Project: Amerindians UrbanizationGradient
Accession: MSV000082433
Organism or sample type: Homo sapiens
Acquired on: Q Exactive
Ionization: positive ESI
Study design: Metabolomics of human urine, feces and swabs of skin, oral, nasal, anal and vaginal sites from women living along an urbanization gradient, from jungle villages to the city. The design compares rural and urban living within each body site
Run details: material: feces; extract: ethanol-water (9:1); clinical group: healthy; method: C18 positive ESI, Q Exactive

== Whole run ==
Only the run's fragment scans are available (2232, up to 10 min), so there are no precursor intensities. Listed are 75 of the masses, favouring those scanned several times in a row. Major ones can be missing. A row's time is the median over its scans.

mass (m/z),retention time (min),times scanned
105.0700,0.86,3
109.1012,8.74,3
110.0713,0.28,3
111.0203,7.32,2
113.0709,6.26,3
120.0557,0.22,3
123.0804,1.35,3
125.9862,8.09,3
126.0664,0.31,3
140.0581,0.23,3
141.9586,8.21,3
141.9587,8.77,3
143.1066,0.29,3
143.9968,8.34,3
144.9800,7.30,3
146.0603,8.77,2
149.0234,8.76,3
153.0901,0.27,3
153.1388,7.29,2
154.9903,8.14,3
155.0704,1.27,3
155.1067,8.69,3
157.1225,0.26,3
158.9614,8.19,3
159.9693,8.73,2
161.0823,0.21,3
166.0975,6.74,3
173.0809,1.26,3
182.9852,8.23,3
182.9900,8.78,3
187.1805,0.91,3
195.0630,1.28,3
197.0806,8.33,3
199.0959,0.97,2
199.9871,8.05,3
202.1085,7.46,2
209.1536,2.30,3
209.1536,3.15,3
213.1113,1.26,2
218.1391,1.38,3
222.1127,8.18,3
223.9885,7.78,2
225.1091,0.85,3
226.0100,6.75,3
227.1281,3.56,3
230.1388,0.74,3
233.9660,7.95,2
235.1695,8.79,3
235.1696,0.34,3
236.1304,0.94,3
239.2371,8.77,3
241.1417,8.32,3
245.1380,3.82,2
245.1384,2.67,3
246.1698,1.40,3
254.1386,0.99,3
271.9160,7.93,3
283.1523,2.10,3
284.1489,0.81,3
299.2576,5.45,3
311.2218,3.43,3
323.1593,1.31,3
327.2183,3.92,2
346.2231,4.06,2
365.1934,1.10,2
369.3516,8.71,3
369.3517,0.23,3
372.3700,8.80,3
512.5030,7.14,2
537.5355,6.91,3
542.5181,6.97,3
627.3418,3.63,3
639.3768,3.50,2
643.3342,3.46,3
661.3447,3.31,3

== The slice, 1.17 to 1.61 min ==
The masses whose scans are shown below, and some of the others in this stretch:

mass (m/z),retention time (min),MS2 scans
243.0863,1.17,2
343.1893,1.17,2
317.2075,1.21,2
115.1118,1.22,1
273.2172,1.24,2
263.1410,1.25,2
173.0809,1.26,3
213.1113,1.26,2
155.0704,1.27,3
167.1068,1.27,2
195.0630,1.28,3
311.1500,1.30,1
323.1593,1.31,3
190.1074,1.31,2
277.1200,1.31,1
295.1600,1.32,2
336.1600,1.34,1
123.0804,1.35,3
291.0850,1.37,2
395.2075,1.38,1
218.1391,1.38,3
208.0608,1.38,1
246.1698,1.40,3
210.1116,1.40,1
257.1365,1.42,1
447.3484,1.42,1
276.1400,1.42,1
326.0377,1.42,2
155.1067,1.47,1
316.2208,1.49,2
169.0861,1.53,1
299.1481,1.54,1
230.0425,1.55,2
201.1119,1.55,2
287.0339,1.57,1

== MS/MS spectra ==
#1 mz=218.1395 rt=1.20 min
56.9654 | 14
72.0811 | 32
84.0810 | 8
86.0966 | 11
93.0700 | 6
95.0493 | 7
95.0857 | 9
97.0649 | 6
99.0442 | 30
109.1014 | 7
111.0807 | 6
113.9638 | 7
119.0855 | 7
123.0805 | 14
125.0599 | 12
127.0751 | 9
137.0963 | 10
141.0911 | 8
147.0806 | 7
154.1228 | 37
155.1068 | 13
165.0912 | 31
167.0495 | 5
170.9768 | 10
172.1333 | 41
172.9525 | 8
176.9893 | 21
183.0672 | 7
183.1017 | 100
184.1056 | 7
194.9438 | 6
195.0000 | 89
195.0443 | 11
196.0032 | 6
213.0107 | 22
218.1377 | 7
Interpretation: Ion formula C10H20NO4+; adduct and structure open. (p = 0.99).
Peak assignments: m/z 93.0700 C7H9+; m/z 95.0493 C6H7O+; m/z 95.0857 C7H11+ (loss of C3H9NO4); m/z 97.0649 C6H9O+ (loss of C4H11NO3); m/z 99.0442 C5H7O2+ (loss of C5H13NO2); m/z 109.1014 C8H13+ (loss of C2H7NO4); m/z 111.0807 C7H11O+ (loss of C3H9NO3); m/z 119.0855 C9H11+; m/z 123.0805 C8H11O+; m/z 125.0599 C7H9O2+; m/z 127.0751 C7H11O2+ (loss of C3H9NO2); m/z 137.0963 C9H13O+; m/z 141.0911 C8H13O2+ (loss of C2H7NO2); m/z 147.0806 C10H11O+; m/z 154.1228 C9H16NO+ (loss of CH2O2 + H2O); m/z 155.1068 C9H15O2+ (loss of CH5NO2); m/z 165.0912 C10H13O2+ (loss of 2 H2O + NH3); m/z 172.1333 C9H18NO2+ (loss of CH2O2); m/z 183.1017 C10H15O3+ (loss of H2O + NH3); m/z 218.1377 C10H20NO4+ (precursor)

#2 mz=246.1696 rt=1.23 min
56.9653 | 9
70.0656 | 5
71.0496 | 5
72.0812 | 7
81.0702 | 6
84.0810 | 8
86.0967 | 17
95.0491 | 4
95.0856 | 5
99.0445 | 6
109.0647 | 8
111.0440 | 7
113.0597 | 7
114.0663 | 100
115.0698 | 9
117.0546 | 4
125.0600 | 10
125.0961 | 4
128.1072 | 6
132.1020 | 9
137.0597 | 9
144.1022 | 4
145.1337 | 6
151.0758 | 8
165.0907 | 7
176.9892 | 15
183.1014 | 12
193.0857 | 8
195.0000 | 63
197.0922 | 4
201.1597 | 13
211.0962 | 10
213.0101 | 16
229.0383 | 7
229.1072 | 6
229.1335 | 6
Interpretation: Ion formula probably C12H24NO4+. This scan alone may not settle the call.

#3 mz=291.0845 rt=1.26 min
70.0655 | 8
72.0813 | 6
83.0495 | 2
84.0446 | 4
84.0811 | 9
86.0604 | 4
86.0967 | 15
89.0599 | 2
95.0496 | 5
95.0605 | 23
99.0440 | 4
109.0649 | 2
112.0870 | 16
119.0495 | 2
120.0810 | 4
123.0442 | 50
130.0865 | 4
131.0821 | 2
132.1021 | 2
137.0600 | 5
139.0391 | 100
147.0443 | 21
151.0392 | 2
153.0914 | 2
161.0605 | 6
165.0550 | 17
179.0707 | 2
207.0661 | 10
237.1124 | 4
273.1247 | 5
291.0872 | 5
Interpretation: Fragments with one fitting formula: 95.0605 C5H7N2+, 86.0967 C5H12N+, 84.0811 C5H10N+, 72.0813 C4H10N+, 70.0655 C4H8N+.

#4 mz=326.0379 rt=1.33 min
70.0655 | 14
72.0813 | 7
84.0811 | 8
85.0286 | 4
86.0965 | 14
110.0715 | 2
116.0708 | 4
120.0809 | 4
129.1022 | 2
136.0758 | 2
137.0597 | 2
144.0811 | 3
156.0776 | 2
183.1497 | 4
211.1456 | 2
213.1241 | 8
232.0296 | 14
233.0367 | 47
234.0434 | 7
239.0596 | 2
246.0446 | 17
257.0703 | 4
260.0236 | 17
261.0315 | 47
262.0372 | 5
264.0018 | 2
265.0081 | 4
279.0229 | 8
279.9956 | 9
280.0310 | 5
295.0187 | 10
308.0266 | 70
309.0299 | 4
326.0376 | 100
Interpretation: Likely Urothion, CSc1c(C(O)CO)sc2nc3nc(N)[nH]c(=O)c3nc12 (C11H11N5O3S2, [M+H]+). (p = 0.77).
Peak assignments: m/z 70.0655 C4H8N+; m/z 85.0286 C4H5O2+; m/z 120.0809 C8H10N+; m/z 232.0296 C9H6N5OS+ (loss of C2H6O2S); m/z 234.0434 C9H8N5OS+ (loss of C2H4O2S); m/z 246.0446 C10H8N5OS+ (loss of CH4O2S); m/z 260.0236 C10H6N5O2S+; m/z 261.0315 C10H7N5O2S+•; m/z 279.0229 C10H9N5OS2+•; m/z 279.9956 C9H6N5O2S2+ (loss of C2H6O); m/z 280.0310 C10H10N5OS2+ (loss of CH2O2); m/z 295.0187 C10H9N5O2S2+•; m/z 308.0266 C11H10N5O2S2+ (loss of H2O); m/z 326.0376 C11H12N5O3S2+ (precursor)
Candidates for C11H11N5O3S2 [M+H]+, with the chance of each: 77% Urothion, CSc1c(C(O)CO)sc2nc3nc(N)[nH]c(=O)c3nc12; 23% other

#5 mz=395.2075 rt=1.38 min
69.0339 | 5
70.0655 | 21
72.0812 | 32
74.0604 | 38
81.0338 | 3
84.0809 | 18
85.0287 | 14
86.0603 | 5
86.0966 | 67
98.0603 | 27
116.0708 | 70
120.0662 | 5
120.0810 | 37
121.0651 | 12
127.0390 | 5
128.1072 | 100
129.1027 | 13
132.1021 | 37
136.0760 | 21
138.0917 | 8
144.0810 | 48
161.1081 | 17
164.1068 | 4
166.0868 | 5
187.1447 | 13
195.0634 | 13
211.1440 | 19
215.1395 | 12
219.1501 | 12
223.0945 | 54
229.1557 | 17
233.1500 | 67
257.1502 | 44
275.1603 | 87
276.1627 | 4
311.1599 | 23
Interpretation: Fragments with one fitting formula: 144.0810 C10H10N+, 120.0810 C8H10N+, 116.0708 C5H10NO2+, 86.0966 C5H12N+, 85.0287 C4H5O2+, 84.0809 C5H10N+, 74.0604 C3H8NO+, 72.0812 C4H10N+, 70.0655 C4H8N+.

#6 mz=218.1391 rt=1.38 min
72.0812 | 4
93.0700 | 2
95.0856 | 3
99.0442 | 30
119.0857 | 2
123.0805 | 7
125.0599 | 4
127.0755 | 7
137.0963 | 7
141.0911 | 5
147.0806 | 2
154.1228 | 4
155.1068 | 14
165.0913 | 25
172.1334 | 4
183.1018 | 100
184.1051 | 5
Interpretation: Ion C10H20NO4+, likely [M+NH4]+ of C10H16O4; structure open. (p = 0.99).
Peak assignments: m/z 99.0442 C5H7O2+ (loss of C5H13NO2); m/z 123.0805 C8H11O+; m/z 125.0599 C7H9O2+; m/z 127.0755 C7H11O2+ (loss of C3H9NO2); m/z 137.0963 C9H13O+; m/z 141.0911 C8H13O2+ (loss of C2H7NO2); m/z 155.1068 C9H15O2+ (loss of CH5NO2); m/z 165.0913 C10H13O2+ (loss of 2 H2O + NH3); m/z 172.1334 C9H18NO2+ (loss of CH2O2); m/z 183.1018 C10H15O3+ (loss of H2O + NH3)
Candidates for C10H16O4 [M+NH4]+, with the chance of each: 18% 6,9-dioxo-decanoic acid, CC(=O)CCC(=O)CCCCC(=O)O; 82% other

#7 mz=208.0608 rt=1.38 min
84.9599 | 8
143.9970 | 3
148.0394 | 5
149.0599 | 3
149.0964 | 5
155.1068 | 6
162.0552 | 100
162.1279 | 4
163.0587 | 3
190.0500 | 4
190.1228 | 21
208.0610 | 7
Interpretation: Ion C10H10NO4+, likely [M+H]+ of C10H9NO4; structure open. (p = 0.87).
Peak assignments: m/z 148.0394 C8H6NO2+ (loss of C2H4O2); m/z 162.0552 C9H8NO2+ (loss of CH2O2); m/z 190.0500 C10H8NO3+ (loss of H2O); m/z 208.0610 C10H10NO4+ (precursor)

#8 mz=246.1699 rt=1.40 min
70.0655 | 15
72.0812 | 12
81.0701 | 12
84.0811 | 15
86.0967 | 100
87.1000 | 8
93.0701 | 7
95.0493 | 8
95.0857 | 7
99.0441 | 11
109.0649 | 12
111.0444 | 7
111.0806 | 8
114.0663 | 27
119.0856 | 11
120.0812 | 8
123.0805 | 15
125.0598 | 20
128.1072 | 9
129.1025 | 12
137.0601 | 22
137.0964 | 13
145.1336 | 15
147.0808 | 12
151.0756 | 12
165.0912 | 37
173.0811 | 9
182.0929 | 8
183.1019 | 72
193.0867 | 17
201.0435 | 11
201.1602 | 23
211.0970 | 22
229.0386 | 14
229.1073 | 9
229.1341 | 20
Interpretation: Ion formula probably C12H24NO4+. (p = 0.79).
Peak assignments: m/z 81.0701 C6H9+ (loss of C6H15NO4); m/z 93.0701 C7H9+; m/z 95.0493 C6H7O+; m/z 95.0857 C7H11+ (loss of C5H13NO4); m/z 99.0441 C5H7O2+ (loss of C7H17NO2); m/z 109.0649 C7H9O+; m/z 111.0444 C6H7O2+; m/z 111.0806 C7H11O+ (loss of C5H13NO3); m/z 119.0856 C9H11+; m/z 123.0805 C8H11O+; m/z 125.0598 C7H9O2+; m/z 137.0964 C9H13O+; m/z 147.0808 C10H11O+; m/z 151.0756 C9H11O2+; m/z 165.0912 C10H13O2+; m/z 173.0811 C8H13O4+ (loss of C4H11N); m/z 183.1019 C10H15O3+

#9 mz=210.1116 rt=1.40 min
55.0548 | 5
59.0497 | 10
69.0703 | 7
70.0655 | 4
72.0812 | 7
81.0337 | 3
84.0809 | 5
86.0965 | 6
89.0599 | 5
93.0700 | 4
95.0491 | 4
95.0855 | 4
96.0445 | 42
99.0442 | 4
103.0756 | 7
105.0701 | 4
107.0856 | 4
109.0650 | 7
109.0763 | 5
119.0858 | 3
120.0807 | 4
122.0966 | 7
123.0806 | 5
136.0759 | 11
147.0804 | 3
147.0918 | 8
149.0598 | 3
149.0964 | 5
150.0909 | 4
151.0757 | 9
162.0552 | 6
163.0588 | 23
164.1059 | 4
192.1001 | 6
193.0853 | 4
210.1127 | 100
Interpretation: Ion C11H16NO3+, likely [M+H]+ of C11H15NO3; structure open. (p = 0.74).
Peak assignments: m/z 55.0548 C4H7+ (loss of C7H9NO3); m/z 59.0497 C3H7O+ (loss of C8H9NO2); m/z 69.0703 C5H9+ (loss of C6H7NO3); m/z 70.0655 C4H8N+ (loss of C7H8O3); m/z 72.0812 C4H10N+ (loss of C7H6O3); m/z 81.0337 C5H5O+ (loss of C6H11NO2); m/z 84.0809 C5H10N+ (loss of C6H6O3); m/z 86.0965 C5H12N+ (loss of C6H4O3); m/z 93.0700 C7H9+ (loss of C4H7NO3); m/z 95.0491 C6H7O+ (loss of C5H9NO2); m/z 95.0855 C7H11+ (loss of C4H5NO3); m/z 96.0445 C5H6NO+ (loss of C6H10O2); m/z 99.0442 C5H7O2+ (loss of C6H9NO); m/z 103.0756 C5H11O2+ (loss of C6H5NO); m/z 105.0701 C8H9+ (loss of C3H7NO3); m/z 107.0856 C8H11+ (loss of C3H5NO3); m/z 109.0650 C7H9O+ (loss of C4H7NO2); m/z 119.0858 C9H11+ (loss of C2H5NO3); m/z 120.0807 C8H10N+ (loss of C3H6O3); m/z 122.0966 C8H12N+ (loss of C3H4O3); m/z 123.0806 C8H11O+ (loss of C3H5NO2); m/z 136.0759 C8H10NO+ (loss of C3H6O2); m/z 147.0804 C10H11O+ (loss of CH5NO2); m/z 149.0598 C9H9O2+ (loss of C2H7NO); m/z 149.0964 C10H13O+ (loss of CH3NO2); m/z 150.0909 C9H12NO+ (loss of C2H4O2); m/z 151.0757 C9H11O2+ (loss of C2H5NO); m/z 162.0552 C9H8NO2+; m/z 193.0853 C11H13O3+ (loss of NH3); m/z 210.1127 C11H16NO3+ (precursor)

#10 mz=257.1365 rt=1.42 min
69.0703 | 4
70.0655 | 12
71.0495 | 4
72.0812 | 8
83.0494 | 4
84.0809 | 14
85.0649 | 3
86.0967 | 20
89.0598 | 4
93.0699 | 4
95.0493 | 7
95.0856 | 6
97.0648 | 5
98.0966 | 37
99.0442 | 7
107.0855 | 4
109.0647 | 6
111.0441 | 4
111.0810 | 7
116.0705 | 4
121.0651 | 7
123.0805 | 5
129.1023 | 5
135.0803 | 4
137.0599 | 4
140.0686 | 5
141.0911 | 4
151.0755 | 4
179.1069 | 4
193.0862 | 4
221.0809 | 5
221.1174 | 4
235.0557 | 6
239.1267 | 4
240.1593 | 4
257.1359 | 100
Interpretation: Mass differences fit H2O to 239.1267. Fragments with one fitting formula: 107.0855 C8H11+, 98.0966 C6H12N+, 95.0856 C7H11+, 93.0699 C7H9+, 89.0598 C4H9O2+, 86.0967 C5H12N+, 84.0809 C5H10N+, 72.0812 C4H10N+, 70.0655 C4H8N+, 69.0703 C5H9+.

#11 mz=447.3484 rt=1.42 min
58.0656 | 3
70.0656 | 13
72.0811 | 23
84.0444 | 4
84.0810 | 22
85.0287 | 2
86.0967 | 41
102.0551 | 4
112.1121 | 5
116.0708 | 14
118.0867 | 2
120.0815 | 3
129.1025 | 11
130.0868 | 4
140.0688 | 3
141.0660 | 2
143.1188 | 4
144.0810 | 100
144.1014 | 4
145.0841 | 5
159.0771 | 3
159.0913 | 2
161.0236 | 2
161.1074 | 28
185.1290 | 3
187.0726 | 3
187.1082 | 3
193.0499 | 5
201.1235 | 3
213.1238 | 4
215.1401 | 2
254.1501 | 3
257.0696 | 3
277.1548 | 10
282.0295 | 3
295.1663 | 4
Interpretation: Fragments with one fitting formula: 161.1074 C10H13N2+, 144.0810 C10H10N+, 116.0708 C5H10NO2+, 86.0967 C5H12N+, 84.0810 C5H10N+, 72.0811 C4H10N+, 70.0656 C4H8N+.

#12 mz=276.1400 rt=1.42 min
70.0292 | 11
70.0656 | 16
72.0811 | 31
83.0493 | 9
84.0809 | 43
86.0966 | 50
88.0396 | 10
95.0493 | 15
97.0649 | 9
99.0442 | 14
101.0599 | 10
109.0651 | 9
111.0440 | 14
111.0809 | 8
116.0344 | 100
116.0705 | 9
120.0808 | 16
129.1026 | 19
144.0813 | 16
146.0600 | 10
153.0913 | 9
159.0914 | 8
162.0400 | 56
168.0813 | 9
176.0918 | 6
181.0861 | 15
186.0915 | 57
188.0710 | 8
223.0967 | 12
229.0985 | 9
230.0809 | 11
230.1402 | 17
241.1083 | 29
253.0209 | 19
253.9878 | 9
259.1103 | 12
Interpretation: Fragments with one fitting formula: 144.0813 C10H10N+, 120.0808 C8H10N+, 111.0809 C7H11O+, 86.0966 C5H12N+, 84.0809 C5H10N+, 72.0811 C4H10N+, 70.0656 C4H8N+, 70.0292 C3H4NO+.

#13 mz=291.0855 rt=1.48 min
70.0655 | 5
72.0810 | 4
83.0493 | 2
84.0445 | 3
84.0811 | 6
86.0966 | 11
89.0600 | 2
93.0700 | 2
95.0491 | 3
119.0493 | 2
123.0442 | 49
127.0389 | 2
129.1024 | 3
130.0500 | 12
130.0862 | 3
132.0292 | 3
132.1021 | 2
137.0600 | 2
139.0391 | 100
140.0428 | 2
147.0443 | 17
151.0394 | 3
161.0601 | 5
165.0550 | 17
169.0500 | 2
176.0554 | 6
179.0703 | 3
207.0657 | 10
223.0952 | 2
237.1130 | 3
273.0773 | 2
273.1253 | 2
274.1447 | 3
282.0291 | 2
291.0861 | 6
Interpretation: Fragments with one fitting formula: 130.0500 C5H8NO3+, 86.0966 C5H12N+, 84.0811 C5H10N+.

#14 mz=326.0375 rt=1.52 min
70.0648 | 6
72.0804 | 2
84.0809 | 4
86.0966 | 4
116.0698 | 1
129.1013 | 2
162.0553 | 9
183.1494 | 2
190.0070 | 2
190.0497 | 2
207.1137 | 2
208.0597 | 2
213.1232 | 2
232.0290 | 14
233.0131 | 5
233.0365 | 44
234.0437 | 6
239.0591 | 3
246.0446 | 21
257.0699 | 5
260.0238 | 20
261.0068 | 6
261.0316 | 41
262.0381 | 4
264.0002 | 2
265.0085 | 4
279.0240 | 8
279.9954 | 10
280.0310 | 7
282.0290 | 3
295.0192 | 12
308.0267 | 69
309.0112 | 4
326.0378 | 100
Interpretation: Likely Urothion, CSc1c(C(O)CO)sc2nc3nc(N)[nH]c(=O)c3nc12 (C11H11N5O3S2, [M+H]+). (p = 0.76). Likely class: Pteridines and derivatives.
Peak assignments: m/z 70.0648 C4H8N+; m/z 162.0553 C9H8NO2+ (loss of C2H4N4OS2); m/z 232.0290 C9H6N5OS+ (loss of C2H6O2S); m/z 233.0131 C9H5N4O2S+ (loss of C2H7NOS); m/z 233.0365 C9H7N5OS+•; m/z 234.0437 C9H8N5OS+ (loss of C2H4O2S); m/z 239.0591 C9H11N4O2S+ (loss of C2HNOS); m/z 246.0446 C10H8N5OS+ (loss of CH4O2S); m/z 260.0238 C10H6N5O2S+; m/z 261.0316 C10H7N5O2S+•; m/z 262.0381 C10H8N5O2S+ (loss of CH4OS); m/z 279.0240 C10H9N5OS2+•; m/z 279.9954 C9H6N5O2S2+ (loss of C2H6O); m/z 280.0310 C10H10N5OS2+ (loss of CH2O2); m/z 295.0192 C10H9N5O2S2+•; m/z 308.0267 C11H10N5O2S2+ (loss of H2O); m/z 309.0112 C11H9N4O3S2+ (loss of NH3); m/z 326.0378 C11H12N5O3S2+ (precursor)
Candidates for C11H11N5O3S2 [M+H]+, with the chance of each: 76% Urothion, CSc1c(C(O)CO)sc2nc3nc(N)[nH]c(=O)c3nc12; 24% other

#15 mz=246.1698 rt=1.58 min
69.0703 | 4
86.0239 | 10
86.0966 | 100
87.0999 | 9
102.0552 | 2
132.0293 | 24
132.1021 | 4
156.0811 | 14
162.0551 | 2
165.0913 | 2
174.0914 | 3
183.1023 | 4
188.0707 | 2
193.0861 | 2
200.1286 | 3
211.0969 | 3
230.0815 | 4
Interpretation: Ion formula C12H24NO4+; adduct and structure open. (p = 0.99).
Peak assignments: m/z 69.0703 C5H9+ (loss of C7H15NO4); m/z 86.0239 C3H4NO2+ (loss of C9H20O2); m/z 86.0966 C5H12N+ (loss of C7H12O4); m/z 132.0293 C4H6NO4+ (loss of C8H18)

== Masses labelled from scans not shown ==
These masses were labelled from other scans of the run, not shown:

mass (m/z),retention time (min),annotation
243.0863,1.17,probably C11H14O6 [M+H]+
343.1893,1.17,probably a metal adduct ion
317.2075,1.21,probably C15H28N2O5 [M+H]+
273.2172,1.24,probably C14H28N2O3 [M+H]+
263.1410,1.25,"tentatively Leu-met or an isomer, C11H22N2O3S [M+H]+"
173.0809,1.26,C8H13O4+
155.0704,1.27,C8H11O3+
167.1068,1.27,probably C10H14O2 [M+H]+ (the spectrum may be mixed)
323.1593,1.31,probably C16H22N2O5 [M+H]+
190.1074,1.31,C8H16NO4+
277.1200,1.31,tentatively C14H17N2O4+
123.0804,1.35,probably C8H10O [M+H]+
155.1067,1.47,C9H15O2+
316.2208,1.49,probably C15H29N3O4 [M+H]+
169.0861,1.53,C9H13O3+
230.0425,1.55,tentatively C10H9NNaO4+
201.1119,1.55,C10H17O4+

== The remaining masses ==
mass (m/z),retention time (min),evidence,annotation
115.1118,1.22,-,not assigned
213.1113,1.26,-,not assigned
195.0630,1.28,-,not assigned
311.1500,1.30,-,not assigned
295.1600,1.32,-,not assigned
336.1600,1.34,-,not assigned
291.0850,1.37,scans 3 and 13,not assigned
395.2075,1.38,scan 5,not assigned
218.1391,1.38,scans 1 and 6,probably C10H16O4 [M+NH4]+
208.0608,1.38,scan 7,probably C10H9NO4 [M+H]+
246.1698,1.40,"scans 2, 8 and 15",tentatively C12H24NO4+
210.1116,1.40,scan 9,probably C11H15NO3 [M+H]+
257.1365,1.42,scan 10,not assigned
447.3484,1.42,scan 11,not assigned
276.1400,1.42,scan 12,not assigned
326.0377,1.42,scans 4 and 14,"likely Urothion, C11H11N5O3S2 [M+H]+"
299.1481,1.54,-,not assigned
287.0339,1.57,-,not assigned